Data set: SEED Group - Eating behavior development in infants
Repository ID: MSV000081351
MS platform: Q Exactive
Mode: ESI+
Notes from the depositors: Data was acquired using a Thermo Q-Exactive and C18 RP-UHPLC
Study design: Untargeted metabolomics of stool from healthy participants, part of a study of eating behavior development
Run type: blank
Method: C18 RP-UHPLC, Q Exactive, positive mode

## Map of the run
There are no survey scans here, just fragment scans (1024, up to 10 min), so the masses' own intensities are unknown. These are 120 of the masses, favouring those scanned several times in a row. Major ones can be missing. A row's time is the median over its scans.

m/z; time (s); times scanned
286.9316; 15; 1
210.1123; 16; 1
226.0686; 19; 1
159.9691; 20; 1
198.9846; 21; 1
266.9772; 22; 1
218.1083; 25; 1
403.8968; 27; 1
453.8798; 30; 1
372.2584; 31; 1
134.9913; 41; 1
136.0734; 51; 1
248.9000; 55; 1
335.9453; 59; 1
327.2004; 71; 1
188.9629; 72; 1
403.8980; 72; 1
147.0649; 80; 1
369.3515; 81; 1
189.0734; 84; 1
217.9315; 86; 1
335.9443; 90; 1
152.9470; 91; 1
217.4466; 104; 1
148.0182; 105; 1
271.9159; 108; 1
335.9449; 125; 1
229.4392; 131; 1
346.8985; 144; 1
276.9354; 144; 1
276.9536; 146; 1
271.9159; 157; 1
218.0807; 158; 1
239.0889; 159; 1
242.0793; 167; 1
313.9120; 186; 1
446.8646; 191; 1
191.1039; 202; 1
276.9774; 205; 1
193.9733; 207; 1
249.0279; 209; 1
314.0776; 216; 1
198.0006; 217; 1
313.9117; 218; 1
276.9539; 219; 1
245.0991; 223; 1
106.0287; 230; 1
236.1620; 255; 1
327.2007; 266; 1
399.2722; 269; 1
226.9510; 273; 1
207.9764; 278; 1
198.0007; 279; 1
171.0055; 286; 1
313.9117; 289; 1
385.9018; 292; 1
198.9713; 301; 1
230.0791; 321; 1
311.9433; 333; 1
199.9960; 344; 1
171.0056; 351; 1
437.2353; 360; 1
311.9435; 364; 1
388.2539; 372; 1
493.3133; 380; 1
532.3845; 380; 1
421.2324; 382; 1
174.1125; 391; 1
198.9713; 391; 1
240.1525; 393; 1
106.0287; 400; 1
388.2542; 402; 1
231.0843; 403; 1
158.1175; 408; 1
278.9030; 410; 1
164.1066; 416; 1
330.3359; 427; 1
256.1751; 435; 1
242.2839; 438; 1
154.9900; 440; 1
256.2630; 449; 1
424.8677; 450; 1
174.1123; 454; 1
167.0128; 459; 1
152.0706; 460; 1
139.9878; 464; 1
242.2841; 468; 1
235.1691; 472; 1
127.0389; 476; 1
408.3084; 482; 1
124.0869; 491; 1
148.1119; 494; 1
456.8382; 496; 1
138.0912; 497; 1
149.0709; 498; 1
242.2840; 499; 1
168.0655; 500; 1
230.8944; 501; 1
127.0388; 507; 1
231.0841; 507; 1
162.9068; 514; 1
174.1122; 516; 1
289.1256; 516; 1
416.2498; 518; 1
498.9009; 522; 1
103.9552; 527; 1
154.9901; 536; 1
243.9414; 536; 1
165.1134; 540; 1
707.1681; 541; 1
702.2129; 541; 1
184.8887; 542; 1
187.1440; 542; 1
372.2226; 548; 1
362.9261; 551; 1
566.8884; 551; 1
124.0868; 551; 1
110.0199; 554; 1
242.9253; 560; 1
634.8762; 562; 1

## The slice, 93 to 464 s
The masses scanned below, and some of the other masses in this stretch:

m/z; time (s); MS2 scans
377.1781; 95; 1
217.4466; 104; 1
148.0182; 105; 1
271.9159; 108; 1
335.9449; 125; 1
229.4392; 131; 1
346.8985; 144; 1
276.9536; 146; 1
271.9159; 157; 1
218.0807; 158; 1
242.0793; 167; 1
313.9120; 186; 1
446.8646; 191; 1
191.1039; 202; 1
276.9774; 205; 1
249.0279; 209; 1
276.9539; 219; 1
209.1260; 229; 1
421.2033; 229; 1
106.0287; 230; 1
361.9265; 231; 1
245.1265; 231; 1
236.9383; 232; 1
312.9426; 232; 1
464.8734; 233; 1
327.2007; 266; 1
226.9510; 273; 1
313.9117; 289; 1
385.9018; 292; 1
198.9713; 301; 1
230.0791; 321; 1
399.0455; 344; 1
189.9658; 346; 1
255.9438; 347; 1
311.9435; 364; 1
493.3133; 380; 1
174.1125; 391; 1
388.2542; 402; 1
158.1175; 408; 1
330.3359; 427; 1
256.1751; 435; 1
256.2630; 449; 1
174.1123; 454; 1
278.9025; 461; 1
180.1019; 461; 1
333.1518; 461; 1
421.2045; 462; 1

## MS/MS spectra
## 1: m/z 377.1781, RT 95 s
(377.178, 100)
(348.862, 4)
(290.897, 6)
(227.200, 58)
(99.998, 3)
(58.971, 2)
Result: Ion formula probably C15H30NaO9+. This ion alone may not settle the call.

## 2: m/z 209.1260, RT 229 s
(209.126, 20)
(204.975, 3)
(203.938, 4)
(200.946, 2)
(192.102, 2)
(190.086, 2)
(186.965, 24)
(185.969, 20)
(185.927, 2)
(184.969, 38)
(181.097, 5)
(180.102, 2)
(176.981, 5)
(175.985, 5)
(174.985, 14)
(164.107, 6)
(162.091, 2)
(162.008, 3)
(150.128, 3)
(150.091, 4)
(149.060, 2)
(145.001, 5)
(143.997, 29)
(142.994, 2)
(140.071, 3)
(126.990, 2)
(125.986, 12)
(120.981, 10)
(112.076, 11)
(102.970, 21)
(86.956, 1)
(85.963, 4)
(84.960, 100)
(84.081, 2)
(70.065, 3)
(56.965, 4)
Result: Ion formula probably C9H18N2NaO2+. This ion alone may not settle the call. Much of the strong signal is not assigned to this ion.

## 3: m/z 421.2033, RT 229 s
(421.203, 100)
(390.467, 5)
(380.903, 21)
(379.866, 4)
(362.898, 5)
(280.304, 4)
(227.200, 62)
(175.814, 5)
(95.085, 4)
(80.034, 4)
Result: Likely formula C17H34O10 ([M+Na]+, ion C17H34NaO10+). This ion alone may not settle the call.
Peak formulas, by exact mass:
- 421.203 C17H34NaO10+ precursor
- 227.200 C14H27O2+
- 95.085 C7H11+

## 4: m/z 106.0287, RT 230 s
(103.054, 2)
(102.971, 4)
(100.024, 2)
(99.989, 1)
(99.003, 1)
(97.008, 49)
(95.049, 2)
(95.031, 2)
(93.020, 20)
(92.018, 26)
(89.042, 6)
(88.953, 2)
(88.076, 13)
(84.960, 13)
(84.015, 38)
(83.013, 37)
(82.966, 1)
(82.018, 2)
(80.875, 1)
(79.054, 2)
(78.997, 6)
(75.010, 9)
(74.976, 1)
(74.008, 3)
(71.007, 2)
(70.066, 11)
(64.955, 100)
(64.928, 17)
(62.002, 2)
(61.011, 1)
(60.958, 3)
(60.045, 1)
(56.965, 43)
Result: Unknown.

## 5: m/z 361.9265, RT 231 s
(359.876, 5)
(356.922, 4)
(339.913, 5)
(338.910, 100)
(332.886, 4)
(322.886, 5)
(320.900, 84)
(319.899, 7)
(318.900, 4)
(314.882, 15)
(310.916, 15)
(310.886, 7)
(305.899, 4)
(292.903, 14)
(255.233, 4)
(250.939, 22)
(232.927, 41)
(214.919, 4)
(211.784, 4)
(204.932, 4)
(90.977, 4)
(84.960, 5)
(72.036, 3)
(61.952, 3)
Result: Reads as inorganic or metal-containing ion.

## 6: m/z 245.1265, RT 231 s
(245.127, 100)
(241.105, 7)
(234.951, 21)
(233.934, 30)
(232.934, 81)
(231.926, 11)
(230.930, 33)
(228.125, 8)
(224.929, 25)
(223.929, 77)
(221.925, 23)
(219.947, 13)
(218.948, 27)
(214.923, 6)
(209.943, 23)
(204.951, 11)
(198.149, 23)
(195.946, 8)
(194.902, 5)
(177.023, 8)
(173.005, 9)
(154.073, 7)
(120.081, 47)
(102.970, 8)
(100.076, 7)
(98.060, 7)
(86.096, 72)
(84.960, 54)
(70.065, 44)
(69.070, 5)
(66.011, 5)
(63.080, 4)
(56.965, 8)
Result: Low-mass fragments fit 120.081 C8H10N+, 100.076 C5H10NO+, 86.096 C5H12N+, 70.065 C4H8N+, 69.070 C5H9+.

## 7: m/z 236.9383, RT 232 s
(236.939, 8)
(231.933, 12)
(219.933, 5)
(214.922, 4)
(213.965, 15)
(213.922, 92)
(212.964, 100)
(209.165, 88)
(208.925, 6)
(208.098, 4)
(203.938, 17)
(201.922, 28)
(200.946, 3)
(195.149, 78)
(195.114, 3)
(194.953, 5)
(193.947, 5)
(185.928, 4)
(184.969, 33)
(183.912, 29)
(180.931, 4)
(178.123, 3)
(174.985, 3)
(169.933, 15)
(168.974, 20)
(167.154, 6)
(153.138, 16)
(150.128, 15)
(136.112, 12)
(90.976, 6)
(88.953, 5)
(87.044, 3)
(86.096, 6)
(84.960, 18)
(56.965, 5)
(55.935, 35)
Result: Reads as inorganic or metal-containing ion.

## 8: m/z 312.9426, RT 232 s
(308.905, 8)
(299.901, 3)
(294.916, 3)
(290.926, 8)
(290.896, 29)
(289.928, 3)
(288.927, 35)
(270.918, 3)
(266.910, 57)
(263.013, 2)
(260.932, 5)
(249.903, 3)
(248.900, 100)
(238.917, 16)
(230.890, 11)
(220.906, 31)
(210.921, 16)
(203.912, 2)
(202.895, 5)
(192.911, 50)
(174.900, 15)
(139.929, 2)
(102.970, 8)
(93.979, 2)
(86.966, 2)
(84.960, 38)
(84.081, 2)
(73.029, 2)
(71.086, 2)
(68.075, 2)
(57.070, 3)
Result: Reads as inorganic or metal-containing ion.

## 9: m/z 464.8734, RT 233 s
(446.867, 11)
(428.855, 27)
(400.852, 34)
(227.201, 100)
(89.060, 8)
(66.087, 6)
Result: Reads as inorganic or metal-containing ion.

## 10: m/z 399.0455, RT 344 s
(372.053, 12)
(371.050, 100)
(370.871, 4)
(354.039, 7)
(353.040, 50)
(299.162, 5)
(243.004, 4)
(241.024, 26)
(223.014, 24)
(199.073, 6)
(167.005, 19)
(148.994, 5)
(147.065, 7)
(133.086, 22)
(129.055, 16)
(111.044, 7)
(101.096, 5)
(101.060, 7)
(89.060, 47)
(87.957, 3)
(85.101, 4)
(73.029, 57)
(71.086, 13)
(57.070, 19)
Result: Mass differences fit CO to 371.050, CH2O2 to 353.040, C6H8O6 to 223.014. Low-mass fragments fit 133.086 C6H13O3+, 129.055 C6H9O3+, 111.044 C6H7O2+, 101.060 C5H9O2+, 89.060 C4H9O2+, 73.029 C3H5O2+, 71.086 C5H11+, 57.070 C4H9+. Tentative formulas, best first: C10H15N4O11S+, score 0.10.

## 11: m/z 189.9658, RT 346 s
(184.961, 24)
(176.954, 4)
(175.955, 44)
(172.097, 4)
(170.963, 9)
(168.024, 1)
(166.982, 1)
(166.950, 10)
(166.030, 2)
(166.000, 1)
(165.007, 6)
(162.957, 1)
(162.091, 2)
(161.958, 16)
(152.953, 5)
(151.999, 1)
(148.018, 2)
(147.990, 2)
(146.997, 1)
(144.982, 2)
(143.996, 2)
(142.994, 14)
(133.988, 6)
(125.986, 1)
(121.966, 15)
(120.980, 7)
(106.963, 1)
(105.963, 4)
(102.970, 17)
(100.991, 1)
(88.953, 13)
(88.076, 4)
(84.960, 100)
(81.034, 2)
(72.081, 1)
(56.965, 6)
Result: Reads as inorganic or metal-containing ion.

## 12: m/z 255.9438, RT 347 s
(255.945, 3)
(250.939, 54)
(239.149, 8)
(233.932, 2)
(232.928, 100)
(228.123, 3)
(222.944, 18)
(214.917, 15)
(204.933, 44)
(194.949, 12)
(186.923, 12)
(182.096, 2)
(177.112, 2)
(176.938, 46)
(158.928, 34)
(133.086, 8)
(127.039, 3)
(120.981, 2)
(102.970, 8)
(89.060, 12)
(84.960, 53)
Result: Reads as inorganic or metal-containing ion.

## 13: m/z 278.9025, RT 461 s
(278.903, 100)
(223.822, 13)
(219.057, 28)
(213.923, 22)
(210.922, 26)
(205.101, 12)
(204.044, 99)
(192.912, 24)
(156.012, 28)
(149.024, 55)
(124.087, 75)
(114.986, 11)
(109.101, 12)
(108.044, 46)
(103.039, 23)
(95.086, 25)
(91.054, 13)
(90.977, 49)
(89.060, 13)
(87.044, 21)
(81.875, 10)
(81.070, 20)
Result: No confident match or formula.

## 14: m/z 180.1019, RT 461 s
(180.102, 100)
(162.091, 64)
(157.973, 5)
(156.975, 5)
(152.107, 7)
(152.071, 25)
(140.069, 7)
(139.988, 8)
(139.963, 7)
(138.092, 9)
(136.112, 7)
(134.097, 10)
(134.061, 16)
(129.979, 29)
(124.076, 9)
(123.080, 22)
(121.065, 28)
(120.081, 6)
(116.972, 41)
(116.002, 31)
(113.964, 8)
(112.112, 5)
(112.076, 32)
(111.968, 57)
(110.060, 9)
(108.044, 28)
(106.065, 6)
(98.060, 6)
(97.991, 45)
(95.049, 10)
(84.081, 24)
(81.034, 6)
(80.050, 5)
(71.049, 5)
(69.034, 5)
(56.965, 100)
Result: Likely formula C10H13NO2 ([M+H]+, ion C10H14NO2+).

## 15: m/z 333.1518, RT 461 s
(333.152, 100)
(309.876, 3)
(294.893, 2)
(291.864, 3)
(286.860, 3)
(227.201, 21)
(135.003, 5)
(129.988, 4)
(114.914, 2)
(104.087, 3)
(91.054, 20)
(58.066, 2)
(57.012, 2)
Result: Low-mass fragments fit 91.054 C7H7+, 58.066 C3H8N+.

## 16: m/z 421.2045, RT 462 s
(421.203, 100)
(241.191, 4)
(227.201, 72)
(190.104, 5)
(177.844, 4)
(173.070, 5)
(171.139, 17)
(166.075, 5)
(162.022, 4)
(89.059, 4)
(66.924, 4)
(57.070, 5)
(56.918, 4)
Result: Likely formula C17H34O10 ([M+Na]+, ion C17H34NaO10+). This ion alone may not settle the call.
Peak formulas, by exact mass:
- 421.203 C17H34NaO10+ precursor
- 227.201 C14H27O2+
- 171.139 C10H19O2+
- 89.059 C4H9O2+
- 57.070 C4H9+

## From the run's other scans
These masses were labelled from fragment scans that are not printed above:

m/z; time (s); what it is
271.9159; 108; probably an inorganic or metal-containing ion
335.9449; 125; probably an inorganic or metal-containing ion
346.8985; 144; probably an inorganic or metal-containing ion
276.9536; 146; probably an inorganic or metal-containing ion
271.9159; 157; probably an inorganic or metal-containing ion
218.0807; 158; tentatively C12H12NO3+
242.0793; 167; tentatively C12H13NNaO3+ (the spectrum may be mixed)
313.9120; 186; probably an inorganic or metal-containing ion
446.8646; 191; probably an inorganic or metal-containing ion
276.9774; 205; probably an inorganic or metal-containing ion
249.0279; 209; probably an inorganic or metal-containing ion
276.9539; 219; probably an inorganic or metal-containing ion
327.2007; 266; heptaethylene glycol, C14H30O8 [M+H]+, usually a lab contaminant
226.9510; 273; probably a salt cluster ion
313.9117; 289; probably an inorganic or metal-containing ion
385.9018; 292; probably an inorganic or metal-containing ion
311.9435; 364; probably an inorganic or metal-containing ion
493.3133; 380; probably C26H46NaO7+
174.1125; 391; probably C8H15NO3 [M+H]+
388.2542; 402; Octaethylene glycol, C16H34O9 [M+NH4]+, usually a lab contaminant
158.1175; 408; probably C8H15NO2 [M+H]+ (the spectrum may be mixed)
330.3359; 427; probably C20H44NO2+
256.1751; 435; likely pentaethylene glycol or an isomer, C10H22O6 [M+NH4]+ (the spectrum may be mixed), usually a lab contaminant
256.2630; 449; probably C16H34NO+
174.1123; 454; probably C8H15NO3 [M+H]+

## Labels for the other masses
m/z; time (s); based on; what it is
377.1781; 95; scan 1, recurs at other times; tentatively C15H30NaO9+ (perhaps background, or a peak's tail)
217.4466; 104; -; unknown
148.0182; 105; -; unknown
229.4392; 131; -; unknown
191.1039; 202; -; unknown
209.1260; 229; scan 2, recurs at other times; tentatively C9H18N2NaO2+ (the spectrum may be mixed) (perhaps background, or a peak's tail)
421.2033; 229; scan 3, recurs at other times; probably C17H34O10 [M+Na]+ (perhaps background, or a peak's tail)
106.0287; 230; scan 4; unknown
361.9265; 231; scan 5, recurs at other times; probably an inorganic or metal-containing ion (perhaps background, or a peak's tail)
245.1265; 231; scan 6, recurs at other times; unknown (perhaps background, or a peak's tail)
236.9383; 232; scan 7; probably an inorganic or metal-containing ion
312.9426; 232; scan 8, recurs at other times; probably an inorganic or metal-containing ion (perhaps background, or a peak's tail)
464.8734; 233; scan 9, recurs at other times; probably an inorganic or metal-containing ion (perhaps background, or a peak's tail)
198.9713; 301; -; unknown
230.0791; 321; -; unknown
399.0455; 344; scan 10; unknown
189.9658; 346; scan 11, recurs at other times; probably an inorganic or metal-containing ion (perhaps background, or a peak's tail)
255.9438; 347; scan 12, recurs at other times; probably an inorganic or metal-containing ion (perhaps background, or a peak's tail)
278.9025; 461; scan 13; unknown
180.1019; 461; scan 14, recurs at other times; probably C10H13NO2 [M+H]+ (perhaps background, or a peak's tail)
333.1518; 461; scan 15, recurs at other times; unknown (perhaps background, or a peak's tail)
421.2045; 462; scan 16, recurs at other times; probably C17H34O10 [M+Na]+ (perhaps background, or a peak's tail)